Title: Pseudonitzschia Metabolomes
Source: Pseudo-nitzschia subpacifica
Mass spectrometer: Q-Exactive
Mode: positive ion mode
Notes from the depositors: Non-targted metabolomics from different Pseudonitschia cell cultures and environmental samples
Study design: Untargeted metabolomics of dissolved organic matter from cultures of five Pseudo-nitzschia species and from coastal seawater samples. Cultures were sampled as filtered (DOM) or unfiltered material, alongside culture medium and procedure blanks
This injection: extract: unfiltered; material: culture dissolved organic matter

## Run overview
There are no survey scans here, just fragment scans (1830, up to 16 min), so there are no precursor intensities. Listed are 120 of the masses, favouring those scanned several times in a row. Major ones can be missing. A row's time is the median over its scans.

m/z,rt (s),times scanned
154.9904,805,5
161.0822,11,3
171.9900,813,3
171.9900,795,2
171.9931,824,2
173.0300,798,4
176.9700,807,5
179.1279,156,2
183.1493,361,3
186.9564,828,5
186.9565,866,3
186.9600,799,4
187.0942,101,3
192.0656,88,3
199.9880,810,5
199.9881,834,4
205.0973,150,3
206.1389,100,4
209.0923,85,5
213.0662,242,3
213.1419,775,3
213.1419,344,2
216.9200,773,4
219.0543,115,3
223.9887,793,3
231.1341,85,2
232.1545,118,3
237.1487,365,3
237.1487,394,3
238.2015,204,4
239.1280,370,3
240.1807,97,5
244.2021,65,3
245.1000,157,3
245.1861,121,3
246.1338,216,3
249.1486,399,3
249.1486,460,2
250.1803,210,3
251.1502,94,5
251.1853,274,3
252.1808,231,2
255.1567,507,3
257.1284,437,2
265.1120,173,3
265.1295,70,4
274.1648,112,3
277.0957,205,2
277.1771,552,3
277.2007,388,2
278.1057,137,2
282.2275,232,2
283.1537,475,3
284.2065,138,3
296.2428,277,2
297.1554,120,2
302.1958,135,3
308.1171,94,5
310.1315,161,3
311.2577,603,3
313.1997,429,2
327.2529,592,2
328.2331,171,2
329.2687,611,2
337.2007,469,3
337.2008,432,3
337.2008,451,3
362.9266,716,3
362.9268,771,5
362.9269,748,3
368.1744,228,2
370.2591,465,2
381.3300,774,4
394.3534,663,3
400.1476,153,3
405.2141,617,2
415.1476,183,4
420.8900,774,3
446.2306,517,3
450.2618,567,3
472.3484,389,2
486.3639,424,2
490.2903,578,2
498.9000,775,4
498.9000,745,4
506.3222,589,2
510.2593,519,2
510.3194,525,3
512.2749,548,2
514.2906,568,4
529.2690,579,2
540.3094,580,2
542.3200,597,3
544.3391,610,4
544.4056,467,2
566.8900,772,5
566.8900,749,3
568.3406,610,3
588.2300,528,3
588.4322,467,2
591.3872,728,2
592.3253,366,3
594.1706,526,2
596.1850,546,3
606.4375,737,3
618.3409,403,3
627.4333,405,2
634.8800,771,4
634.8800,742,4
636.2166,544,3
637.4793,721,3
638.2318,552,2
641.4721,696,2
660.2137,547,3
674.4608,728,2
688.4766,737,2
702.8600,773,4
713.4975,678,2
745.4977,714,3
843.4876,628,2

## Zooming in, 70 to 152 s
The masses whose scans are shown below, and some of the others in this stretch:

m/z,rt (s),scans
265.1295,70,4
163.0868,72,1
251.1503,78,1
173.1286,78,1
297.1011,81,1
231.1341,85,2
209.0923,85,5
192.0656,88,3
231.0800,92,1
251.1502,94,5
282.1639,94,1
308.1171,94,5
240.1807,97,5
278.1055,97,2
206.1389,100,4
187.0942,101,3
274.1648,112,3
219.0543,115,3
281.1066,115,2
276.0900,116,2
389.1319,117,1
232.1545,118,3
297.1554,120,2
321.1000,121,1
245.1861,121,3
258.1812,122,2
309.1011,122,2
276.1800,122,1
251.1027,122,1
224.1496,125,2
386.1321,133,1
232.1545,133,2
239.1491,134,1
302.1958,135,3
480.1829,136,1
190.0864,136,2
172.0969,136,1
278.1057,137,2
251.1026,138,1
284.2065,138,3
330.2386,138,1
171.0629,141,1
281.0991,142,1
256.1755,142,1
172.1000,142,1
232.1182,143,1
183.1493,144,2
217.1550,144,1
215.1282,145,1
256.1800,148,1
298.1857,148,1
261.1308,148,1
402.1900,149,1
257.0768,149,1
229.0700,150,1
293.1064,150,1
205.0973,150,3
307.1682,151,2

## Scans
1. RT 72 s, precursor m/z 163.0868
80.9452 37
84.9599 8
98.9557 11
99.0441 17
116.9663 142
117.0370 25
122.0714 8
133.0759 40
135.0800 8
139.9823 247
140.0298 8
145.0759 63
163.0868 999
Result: Tentative composition C9H11N2O+.

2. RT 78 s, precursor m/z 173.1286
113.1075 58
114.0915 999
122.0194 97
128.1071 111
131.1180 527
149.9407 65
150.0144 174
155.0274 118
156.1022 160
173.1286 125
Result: [M+H]+ of C8H16N2O2, probably N-(4-acetamidobutyl)acetamide, CC(=O)NCCCCNC(C)=O. (p = 0.71).
Peak formulas, by exact mass: 173.1286 C8H17N2O2+ (precursor) | 156.1022 C8H14NO2+ loss of NH3 | 131.1180 C6H15N2O+ loss of C2H2O | 128.1071 C7H14NO+ loss of CH3NO | 114.0915 C6H12NO+ (piece *CCCCNC(C)=O) | 113.1075 C6H13N2+ loss of C2H4O2
Chance of each structure for C8H16N2O2 [M+H]+: N-(4-acetamidobutyl)acetamide, CC(=O)NCCCCNC(C)=O (71%) | not listed (29%)

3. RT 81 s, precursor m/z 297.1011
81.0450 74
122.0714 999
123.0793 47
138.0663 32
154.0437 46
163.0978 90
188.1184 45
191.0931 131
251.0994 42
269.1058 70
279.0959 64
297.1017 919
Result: C12H17N4O3S+; most likely C12H16N4O3S as [M+H]+. No structure assigned. (p = 0.73).
Peak formulas, by exact mass: 297.1017 C12H17N4O3S+ (precursor) | 191.0931 C9H11N4O+ | 188.1184 C11H14N3+ | 163.0978 C8H11N4+ | 154.0437 C6H8N3S+ | 122.0714 C6H8N3+ | 81.0450 C4H5N2+

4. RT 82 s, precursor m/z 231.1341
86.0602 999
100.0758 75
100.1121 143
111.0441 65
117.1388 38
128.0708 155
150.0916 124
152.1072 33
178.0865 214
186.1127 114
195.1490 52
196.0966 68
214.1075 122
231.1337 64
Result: C10H19N2O4+; most likely C10H18N2O4 as [M+H]+. No structure assigned. (p = 0.93). Likely class: Carboxylic acids and derivatives.
Peak formulas, by exact mass: 231.1337 C10H19N2O4+ (precursor) | 214.1075 C10H16NO4+ loss of NH3 | 196.0966 C10H14NO3+ loss of H2O + NH3 | 186.1127 C9H16NO3+ loss of CH3NO | 178.0865 C10H12NO2+ loss of 2 H2O + NH3 | 150.0916 C9H12NO+ | 128.0708 C6H10NO2+ | 111.0441 C6H7O2+ | 100.1121 C6H14N+ | 100.0758 C5H10NO+ | 86.0602 C4H8NO+

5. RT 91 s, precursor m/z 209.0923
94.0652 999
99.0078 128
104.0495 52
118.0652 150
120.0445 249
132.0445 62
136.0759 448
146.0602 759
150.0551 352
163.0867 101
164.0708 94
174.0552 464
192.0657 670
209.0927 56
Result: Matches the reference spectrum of Kynurenine. Formula C10H12N2O3, ion [M+H]+, structure Nc1ccccc1C(=O)CC(N)C(=O)O. Isomers are not excluded.
Peak formulas, by exact mass: 209.0927 C10H13N2O3+ (precursor) | 192.0657 C10H10NO3+ loss of NH3 | 174.0552 C10H8NO2+ loss of H2O + NH3 | 164.0708 C9H10NO2+ loss of CH3NO | 163.0867 C9H11N2O+ loss of CH2O2 | 150.0551 C8H8NO2+ loss of C2H5NO | 146.0602 C9H8NO+ loss of CH5NO2 | 136.0759 C8H10NO+ (piece *CC(=O)c1ccccc1N) | 132.0445 C8H6NO+ loss of C2H7NO2 | 120.0445 C7H6NO+ (piece *C(=O)c1ccccc1N) | 118.0652 C8H8N+ loss of C2H5NO3 | 104.0495 C7H6N+ | 99.0078 C4H3O3+ | 94.0652 C6H8N+ (piece *c1ccccc1N)

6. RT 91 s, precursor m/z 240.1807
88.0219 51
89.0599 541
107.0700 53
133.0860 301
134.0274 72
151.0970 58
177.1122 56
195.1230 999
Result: [M+NH4]+ of C10H22O5, probably 3,6,9,12-Tetraoxatetradecan-1-ol, CCOCCOCCOCCOCCO. (p = 0.72). Likely class: Organooxygen compounds.
Peak formulas, by exact mass: 195.1230 C8H19O5+ loss of C2H7N | 177.1122 C8H17O4+ | 151.0970 C6H15O4+ (piece *OCCOCCOCCO) | 107.0700 C4H11O3+ (piece *OCCOCCO) | 89.0599 C4H9O2+
Chance of each structure for C10H22O5 [M+NH4]+: 3,6,9,12-Tetraoxatetradecan-1-ol, CCOCCOCCOCCOCCO (72%) | not listed (28%)

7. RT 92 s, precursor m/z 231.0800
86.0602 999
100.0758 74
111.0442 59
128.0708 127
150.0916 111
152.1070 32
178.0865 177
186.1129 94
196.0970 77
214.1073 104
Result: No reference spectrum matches. Ranked ion formulas (unconfirmed): C9H15N2O3S+, score 0.74. Top candidate: [M+H]+ of C9H14N2O3S. If C9H15N2O3S+: assigned product ions: 150.0916 C9H12NO+, 128.0708 C6H10NO2+, 111.0442 C6H7O2+, 100.0758 C5H10NO+, 86.0602 C4H8NO+.

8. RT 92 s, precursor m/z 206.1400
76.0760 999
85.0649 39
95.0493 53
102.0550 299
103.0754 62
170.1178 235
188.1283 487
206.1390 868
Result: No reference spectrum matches. Formula: undetermined. Mass differences fit 2 H2O to 170.1178. Low-mass fragments fit 103.0754 C5H11O2+, 102.0550 C4H8NO2+, 76.0760 C3H10NO+.

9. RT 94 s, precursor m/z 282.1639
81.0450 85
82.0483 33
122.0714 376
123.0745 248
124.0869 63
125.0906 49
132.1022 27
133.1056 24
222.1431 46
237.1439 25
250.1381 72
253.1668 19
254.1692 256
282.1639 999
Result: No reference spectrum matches. Formula: undetermined. Mass differences fit CO to 254.1692, CH4O to 250.1381, C2H4O2 to 222.1431. Low-mass fragments fit 124.0869 C6H10N3+, 122.0714 C6H8N3+, 81.0450 C4H5N2+.

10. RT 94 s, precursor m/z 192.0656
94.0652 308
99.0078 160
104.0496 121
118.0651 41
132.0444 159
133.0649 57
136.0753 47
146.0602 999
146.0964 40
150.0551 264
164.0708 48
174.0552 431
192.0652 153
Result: Appears at about the same time as scan 5, and together they fit one molecule, C10H12N2O3, as [M+H]+ there and [M+H-NH3]+ here. That would make the ion C10H10NO3+.
Peak formulas, by exact mass: 192.0652 C10H10NO3+ (precursor) | 174.0552 C10H8NO2+ loss of H2O | 164.0708 C9H10NO2+ loss of CO | 150.0551 C8H8NO2+ loss of C2H2O | 146.0602 C9H8NO+ loss of CH2O2 | 136.0753 C8H10NO+ loss of C2O2 | 133.0649 C9H9O+ loss of CHNO2 | 132.0444 C8H6NO+ loss of C2H4O2 | 118.0651 C8H8N+ loss of C2H2O3 | 104.0496 C7H6N+ loss of C3H4O3 | 99.0078 C4H3O3+ loss of C6H7N | 94.0652 C6H8N+ loss of C4H2O3

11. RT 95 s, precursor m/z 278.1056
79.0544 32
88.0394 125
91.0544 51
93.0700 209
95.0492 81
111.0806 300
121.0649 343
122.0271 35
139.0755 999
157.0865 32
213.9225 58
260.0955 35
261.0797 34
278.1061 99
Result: C11H20NO5S+; most likely C11H19NO5S as [M+H]+. No structure assigned. (p = 0.78).
Peak formulas, by exact mass: 278.1061 C11H20NO5S+ (precursor) | 139.0755 C8H11O2+ | 121.0649 C8H9O+ | 111.0806 C7H11O+ | 95.0492 C6H7O+ | 93.0700 C7H9+ | 91.0544 C7H7+ | 88.0394 C3H6NO2+

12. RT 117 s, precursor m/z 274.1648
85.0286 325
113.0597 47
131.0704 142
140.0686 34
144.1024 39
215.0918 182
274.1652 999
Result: CAR 6:1;O, C13H23NO5, [M+H]+; acylcarnitine by its class-specific fragments.
Peak formulas, by exact mass: 274.1652 C13H24NO5+ (precursor) | 215.0918 C10H15O5+ loss of C3H9N | 144.1024 C7H14NO2+ | 131.0704 C6H11O3+ | 113.0597 C6H9O2+ | 85.0286 C4H5O2+

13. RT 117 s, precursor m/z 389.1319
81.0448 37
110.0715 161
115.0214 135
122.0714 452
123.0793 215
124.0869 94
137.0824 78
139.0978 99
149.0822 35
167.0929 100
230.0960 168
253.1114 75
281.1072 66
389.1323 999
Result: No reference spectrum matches. Ranked ion formulas (unconfirmed): C15H25N4O4S2+, score 0.11. Low-mass fragments fit 167.0929 C7H11N4O+, 149.0822 C7H9N4+, 139.0978 C6H11N4+, 137.0824 C6H9N4+, 124.0869 C6H10N3+, 122.0714 C6H8N3+, 110.0715 C5H8N3+, 81.0448 C4H5N2+.

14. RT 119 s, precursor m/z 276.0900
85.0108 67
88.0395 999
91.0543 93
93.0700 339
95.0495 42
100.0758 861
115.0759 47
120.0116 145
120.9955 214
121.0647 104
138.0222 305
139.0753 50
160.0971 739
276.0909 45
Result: C11H18NO5S+; most likely C11H17NO5S as [M+H]+. No structure assigned. (p = 0.90).
Peak formulas, by exact mass: 276.0909 C11H18NO5S+ (precursor) | 160.0971 C7H14NO3+ | 139.0753 C8H11O2+ | 138.0222 C3H8NO3S+ | 121.0647 C8H9O+ | 120.9955 C3H5O3S+ | 120.0116 C3H6NO2S+ | 115.0759 C6H11O2+ | 100.0758 C5H10NO+ | 95.0495 C6H7O+ | 93.0700 C7H9+ | 91.0543 C7H7+ | 88.0395 C3H6NO2+ | 85.0108 C4H5S+

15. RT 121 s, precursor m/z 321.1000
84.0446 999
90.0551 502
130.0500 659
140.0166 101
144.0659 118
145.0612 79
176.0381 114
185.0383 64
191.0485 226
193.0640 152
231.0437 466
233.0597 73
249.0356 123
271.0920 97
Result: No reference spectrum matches. Formula: undetermined. Low-mass fragments fit 130.0500 C5H8NO3+, 90.0551 C3H8NO2+, 84.0446 C4H6NO+.

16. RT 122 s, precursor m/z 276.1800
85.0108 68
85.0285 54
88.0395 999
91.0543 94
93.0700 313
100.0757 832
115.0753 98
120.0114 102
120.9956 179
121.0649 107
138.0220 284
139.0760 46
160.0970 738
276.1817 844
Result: Tentative composition C13H26NO5+. This scan alone may not settle the call. (p = 0.69).
Peak formulas, by exact mass: 276.1817 C13H26NO5+ (precursor) | 160.0970 C7H14NO3+ | 139.0760 C8H11O2+ | 121.0649 C8H9O+ | 115.0753 C6H11O2+ | 100.0757 C5H10NO+ | 93.0700 C7H9+ | 91.0543 C7H7+ | 88.0395 C3H6NO2+ | 85.0285 C4H5O2+

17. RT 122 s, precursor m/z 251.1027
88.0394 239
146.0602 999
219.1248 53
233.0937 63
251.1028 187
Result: C12H15N2O4+; most likely C12H14N2O4 as [M+H]+. No structure assigned. (p = 0.79).
Peak formulas, by exact mass: 251.1028 C12H15N2O4+ (precursor) | 146.0602 C9H8NO+ | 88.0394 C3H6NO2+
Chance of each structure for C12H14N2O4 [M+H]+: COC(=O)C(N)CC1(O)C(=O)Nc2ccccc21 (in silico) (10%) | not listed (90%)

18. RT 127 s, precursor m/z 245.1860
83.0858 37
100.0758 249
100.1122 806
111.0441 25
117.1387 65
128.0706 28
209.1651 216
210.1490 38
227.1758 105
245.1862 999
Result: C12H25N2O3+; most likely C12H24N2O3 as [M+H]+. No structure assigned. (p = 0.97).
Peak formulas, by exact mass: 245.1862 C12H25N2O3+ (precursor) | 227.1758 C12H23N2O2+ loss of H2O | 210.1490 C12H20NO2+ loss of H2O + NH3 | 209.1651 C12H21N2O+ loss of 2 H2O | 117.1387 C6H17N2+ | 100.1122 C6H14N+ | 100.0758 C5H10NO+ | 83.0858 C6H11+
Chance of each structure for C12H24N2O3 [M+H]+: 6-(6-aminohexylamino)-6-oxohexanoic acid, NCCCCCCNC(=O)CCCCC(=O)O (in silico) (22%) | not listed (78%)

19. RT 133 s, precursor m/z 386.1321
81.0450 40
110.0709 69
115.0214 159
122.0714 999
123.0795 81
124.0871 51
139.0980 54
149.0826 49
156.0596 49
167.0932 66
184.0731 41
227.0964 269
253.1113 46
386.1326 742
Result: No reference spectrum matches. Formula: undetermined. Low-mass fragments fit 167.0932 C7H11N4O+, 139.0980 C6H11N4+, 124.0871 C6H10N3+, 122.0714 C6H8N3+, 110.0709 C5H8N3+.

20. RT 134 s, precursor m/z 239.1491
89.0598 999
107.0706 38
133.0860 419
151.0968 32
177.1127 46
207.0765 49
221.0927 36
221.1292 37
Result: Composition C10H23O6+; not identified further. Possibly formed in the source. (p = 1.00).
Peak formulas, by exact mass: 177.1127 C8H17O4+ loss of C2H6O2 | 133.0860 C6H13O3+ | 89.0598 C4H9O2+

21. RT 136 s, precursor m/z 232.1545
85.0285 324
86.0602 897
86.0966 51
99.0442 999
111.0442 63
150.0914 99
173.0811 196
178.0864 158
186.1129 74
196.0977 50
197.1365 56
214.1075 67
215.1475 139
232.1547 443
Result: Composition C11H22NO4+; not identified further. (p = 0.99).
Peak formulas, by exact mass: 232.1547 C11H22NO4+ (precursor) | 186.1129 C9H16NO3+ loss of C2H6O | 173.0811 C8H13O4+ loss of C3H9N | 150.0914 C9H12NO+ | 111.0442 C6H7O2+ | 99.0442 C5H7O2+ | 86.0966 C5H12N+ | 86.0602 C4H8NO+ | 85.0285 C4H5O2+

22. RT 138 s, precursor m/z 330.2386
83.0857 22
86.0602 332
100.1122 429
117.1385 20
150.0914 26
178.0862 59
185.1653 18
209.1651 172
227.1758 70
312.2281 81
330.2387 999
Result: Composition C16H32N3O4+; not identified further. (p = 0.99).
Peak formulas, by exact mass: 330.2387 C16H32N3O4+ (precursor) | 312.2281 C16H30N3O3+ loss of H2O | 227.1758 C12H23N2O2+ | 209.1651 C12H21N2O+ | 185.1653 C10H21N2O+ | 178.0862 C10H12NO2+ | 150.0914 C9H12NO+ | 117.1385 C6H17N2+ | 100.1122 C6H14N+ | 86.0602 C4H8NO+ | 83.0857 C6H11+

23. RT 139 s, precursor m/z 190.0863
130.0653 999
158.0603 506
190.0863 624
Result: C11H12NO2+; most likely C11H11NO2 as [M+H]+. No structure assigned. (p = 0.93).
Peak formulas, by exact mass: 190.0863 C11H12NO2+ (precursor) | 158.0603 C10H8NO+ loss of CH4O | 130.0653 C9H8N+ loss of C2H4O2
Chance of each structure for C11H11NO2 [M+H]+: 5-(methoxymethyl)quinolin-8-ol, COCc1ccc(O)c2ncccc12 (8%) | methyl 1-methyl-1H-indole-3-carboxylate, COC(=O)c1cn(C)c2ccccc12 (5%) | not listed (87%)

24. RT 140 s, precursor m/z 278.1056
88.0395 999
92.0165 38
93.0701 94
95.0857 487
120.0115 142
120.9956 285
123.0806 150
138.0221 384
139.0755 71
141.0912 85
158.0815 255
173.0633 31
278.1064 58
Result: Composition C11H20NO5S+; not identified further. (p = 1.00).
Peak formulas, by exact mass: 278.1064 C11H20NO5S+ (precursor) | 158.0815 C7H12NO3+ | 141.0912 C8H13O2+ | 139.0755 C8H11O2+ | 138.0221 C3H8NO3S+ | 123.0806 C8H11O+ | 120.9956 C3H5O3S+ | 120.0115 C3H6NO2S+ | 95.0857 C7H11+ | 93.0701 C7H9+ | 88.0395 C3H6NO2+

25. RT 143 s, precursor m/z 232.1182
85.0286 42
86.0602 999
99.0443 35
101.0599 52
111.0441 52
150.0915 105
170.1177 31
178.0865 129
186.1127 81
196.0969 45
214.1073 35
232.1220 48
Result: C10H18NO5+; most likely C10H17NO5 as [M+H]+. No structure assigned. (p = 0.99).
Peak formulas, by exact mass: 196.0969 C10H14NO3+ loss of 2 H2O | 186.1127 C9H16NO3+ loss of CH2O2 | 178.0865 C10H12NO2+ loss of 3 H2O | 150.0915 C9H12NO+ | 111.0441 C6H7O2+ | 101.0599 C5H9O2+ | 86.0602 C4H8NO+ | 85.0286 C4H5O2+
Chance of each structure for C10H17NO5 [M+H]+: 6-(3-carboxypropylamino)-6-oxohexanoic acid, O=C(O)CCCCC(=O)NCCCC(=O)O (in silico) (15%) | not listed (85%)

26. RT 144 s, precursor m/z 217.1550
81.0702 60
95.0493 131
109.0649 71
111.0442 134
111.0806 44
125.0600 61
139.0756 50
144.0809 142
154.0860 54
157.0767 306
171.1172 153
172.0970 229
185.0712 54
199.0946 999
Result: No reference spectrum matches. Formula: undetermined. Mass differences fit C2H7N to 172.0970. Low-mass fragments fit 172.0970 C8H14NO3+, 109.0649 C7H9O+, 95.0493 C6H7O+, 81.0702 C6H9+.

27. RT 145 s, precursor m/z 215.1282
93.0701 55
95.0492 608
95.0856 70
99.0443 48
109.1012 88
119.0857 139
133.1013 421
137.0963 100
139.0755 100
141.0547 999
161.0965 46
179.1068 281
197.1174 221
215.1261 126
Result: C11H19O4+; most likely C11H18O4 as [M+H]+. No structure assigned. (p = 0.99).
Peak formulas, by exact mass: 215.1261 C11H19O4+ (precursor) | 197.1174 C11H17O3+ loss of H2O | 179.1068 C11H15O2+ loss of 2 H2O | 161.0965 C11H13O+ loss of 3 H2O | 141.0547 C7H9O3+ loss of C4H10O | 139.0755 C8H11O2+ loss of C3H8O2 | 137.0963 C9H13O+ loss of C2H6O3 | 133.1013 C10H13+ | 119.0857 C9H11+ | 109.1012 C8H13+ | 99.0443 C5H7O2+ | 95.0856 C7H11+ | 95.0492 C6H7O+ | 93.0701 C7H9+

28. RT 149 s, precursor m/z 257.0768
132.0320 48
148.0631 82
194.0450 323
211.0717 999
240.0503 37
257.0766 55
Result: C10H13N2O6+; most likely C10H12N2O6 as [M+H]+. No structure assigned. (p = 1.00).
Peak formulas, by exact mass: 257.0766 C10H13N2O6+ (precursor) | 211.0717 C9H11N2O4+ loss of CH2O2 | 194.0450 C9H8NO4+ loss of CH5NO2

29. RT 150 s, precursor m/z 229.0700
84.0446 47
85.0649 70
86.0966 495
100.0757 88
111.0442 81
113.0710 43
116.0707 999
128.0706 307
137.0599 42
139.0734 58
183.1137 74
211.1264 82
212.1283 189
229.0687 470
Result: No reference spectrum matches. Formula: undetermined. Low-mass fragments fit 111.0442 C6H7O2+, 85.0649 C5H9O+.

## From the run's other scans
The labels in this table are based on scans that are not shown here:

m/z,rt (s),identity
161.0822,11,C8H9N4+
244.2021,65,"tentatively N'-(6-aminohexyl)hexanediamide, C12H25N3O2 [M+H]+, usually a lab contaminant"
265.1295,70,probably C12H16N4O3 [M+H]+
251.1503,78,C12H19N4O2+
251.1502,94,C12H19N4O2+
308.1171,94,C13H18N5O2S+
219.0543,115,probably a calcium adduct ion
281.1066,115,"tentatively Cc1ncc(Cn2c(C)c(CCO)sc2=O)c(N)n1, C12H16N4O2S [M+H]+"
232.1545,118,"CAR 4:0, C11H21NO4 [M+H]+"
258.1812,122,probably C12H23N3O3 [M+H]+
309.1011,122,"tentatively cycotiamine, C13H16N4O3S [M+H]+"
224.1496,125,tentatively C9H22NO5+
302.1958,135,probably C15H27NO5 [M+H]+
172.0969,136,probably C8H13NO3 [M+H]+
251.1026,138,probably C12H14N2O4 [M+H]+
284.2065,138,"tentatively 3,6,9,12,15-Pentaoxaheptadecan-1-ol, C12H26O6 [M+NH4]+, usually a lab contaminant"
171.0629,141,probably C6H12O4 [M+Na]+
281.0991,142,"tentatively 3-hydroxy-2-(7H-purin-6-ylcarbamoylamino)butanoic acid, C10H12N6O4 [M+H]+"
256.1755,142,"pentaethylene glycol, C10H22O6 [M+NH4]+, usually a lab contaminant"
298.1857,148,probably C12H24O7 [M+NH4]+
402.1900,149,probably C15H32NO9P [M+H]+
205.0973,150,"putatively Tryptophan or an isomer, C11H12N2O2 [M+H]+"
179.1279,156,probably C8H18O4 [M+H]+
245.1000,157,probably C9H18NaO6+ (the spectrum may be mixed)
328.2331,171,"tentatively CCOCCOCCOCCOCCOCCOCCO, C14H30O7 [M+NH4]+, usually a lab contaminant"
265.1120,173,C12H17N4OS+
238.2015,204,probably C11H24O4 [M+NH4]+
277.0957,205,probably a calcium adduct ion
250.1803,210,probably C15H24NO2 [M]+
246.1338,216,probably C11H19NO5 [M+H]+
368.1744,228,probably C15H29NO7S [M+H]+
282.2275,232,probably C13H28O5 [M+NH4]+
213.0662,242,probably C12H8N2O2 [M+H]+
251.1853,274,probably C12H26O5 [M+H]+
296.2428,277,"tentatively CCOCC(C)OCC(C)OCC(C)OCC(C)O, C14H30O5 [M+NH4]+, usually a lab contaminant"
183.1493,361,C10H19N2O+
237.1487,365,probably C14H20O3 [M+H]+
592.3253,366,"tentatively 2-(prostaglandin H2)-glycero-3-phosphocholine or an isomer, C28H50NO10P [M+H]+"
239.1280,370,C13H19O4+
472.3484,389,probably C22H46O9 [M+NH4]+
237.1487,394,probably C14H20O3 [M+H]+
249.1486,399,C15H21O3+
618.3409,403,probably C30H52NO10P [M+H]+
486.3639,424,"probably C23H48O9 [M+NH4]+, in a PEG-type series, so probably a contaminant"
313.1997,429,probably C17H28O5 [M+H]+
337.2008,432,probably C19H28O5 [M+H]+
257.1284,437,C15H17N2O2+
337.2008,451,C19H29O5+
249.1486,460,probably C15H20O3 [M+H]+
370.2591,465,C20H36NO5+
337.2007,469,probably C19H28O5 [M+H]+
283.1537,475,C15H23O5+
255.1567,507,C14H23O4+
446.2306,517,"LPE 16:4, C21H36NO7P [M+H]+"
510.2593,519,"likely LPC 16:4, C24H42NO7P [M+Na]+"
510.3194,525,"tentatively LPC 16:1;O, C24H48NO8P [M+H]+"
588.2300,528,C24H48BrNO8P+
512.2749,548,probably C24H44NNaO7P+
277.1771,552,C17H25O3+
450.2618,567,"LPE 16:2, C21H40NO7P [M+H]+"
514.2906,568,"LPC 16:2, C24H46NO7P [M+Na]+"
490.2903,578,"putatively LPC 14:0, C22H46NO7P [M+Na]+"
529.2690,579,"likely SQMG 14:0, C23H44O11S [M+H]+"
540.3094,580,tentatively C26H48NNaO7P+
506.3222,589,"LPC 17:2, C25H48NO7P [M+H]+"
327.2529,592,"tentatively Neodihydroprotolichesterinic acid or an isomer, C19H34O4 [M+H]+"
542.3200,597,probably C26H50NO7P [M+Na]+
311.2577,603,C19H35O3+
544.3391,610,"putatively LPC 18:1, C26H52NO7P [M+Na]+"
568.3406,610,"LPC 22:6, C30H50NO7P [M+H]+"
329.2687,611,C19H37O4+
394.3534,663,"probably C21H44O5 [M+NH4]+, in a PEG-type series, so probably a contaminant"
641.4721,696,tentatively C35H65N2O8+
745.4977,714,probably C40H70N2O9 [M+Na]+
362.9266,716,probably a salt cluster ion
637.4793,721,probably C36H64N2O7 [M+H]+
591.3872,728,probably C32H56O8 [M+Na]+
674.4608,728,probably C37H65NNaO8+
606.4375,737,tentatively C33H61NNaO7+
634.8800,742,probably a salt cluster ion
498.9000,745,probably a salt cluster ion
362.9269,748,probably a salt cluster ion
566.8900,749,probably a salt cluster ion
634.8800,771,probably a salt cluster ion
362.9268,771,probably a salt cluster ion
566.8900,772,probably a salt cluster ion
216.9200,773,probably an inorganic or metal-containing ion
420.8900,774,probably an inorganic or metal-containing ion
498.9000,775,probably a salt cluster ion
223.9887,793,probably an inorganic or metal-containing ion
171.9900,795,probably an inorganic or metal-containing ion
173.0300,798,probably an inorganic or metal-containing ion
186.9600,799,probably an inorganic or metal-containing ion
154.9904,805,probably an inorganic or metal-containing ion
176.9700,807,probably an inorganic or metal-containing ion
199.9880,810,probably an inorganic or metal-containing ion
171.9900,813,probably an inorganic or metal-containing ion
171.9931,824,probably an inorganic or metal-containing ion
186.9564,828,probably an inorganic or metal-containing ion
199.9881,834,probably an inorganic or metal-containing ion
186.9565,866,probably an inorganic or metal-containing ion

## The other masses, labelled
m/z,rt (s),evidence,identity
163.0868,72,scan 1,tentatively C9H11N2O+
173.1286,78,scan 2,"likely N-(4-acetamidobutyl)acetamide, C8H16N2O2 [M+H]+"
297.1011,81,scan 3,probably C12H16N4O3S [M+H]+
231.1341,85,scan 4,probably C10H18N2O4 [M+H]+
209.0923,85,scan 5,"putatively Kynurenine, C10H12N2O3 [M+H]+"
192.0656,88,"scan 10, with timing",probably [M+H-NH3]+ of the molecule that gives 209.0923 (putatively Kynurenine)
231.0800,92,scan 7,not assigned
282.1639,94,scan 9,not assigned
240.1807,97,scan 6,"likely 3,6,9,12-Tetraoxatetradecan-1-ol, C10H22O5 [M+NH4]+, usually a lab contaminant"
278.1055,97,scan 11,probably C11H19NO5S [M+H]+
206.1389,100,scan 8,not assigned
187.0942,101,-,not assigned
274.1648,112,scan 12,"CAR 6:1;O, C13H23NO5 [M+H]+"
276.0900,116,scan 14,probably C11H17NO5S [M+H]+
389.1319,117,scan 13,not assigned
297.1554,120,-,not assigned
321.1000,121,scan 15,not assigned
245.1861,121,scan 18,probably C12H24N2O3 [M+H]+
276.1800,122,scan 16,tentatively C13H26NO5+
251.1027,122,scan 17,probably C12H14N2O4 [M+H]+
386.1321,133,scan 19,not assigned
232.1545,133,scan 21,C11H22NO4+
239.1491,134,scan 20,C10H23O6+
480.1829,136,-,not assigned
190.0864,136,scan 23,probably C11H11NO2 [M+H]+
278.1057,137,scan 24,C11H20NO5S+
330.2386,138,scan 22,C16H32N3O4+
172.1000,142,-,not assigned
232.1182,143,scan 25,probably C10H17NO5 [M+H]+
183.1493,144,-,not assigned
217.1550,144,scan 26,not assigned
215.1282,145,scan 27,probably C11H18O4 [M+H]+
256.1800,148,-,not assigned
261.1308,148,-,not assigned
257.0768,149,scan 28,probably C10H12N2O6 [M+H]+
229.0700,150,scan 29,not assigned
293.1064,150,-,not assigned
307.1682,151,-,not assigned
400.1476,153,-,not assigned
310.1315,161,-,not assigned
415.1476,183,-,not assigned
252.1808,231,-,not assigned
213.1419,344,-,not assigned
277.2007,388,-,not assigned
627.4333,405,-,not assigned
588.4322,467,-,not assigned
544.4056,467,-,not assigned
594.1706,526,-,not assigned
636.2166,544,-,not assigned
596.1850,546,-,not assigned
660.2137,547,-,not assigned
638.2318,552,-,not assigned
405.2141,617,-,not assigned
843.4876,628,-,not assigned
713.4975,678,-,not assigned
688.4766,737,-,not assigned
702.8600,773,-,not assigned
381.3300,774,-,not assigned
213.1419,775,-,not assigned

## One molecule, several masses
- At 85 s, 2 masses probably come from one molecule, putatively Kynurenine (C10H12N2O3): 209.0923 [M+H]+ and 192.0656 [M+H-NH3]+.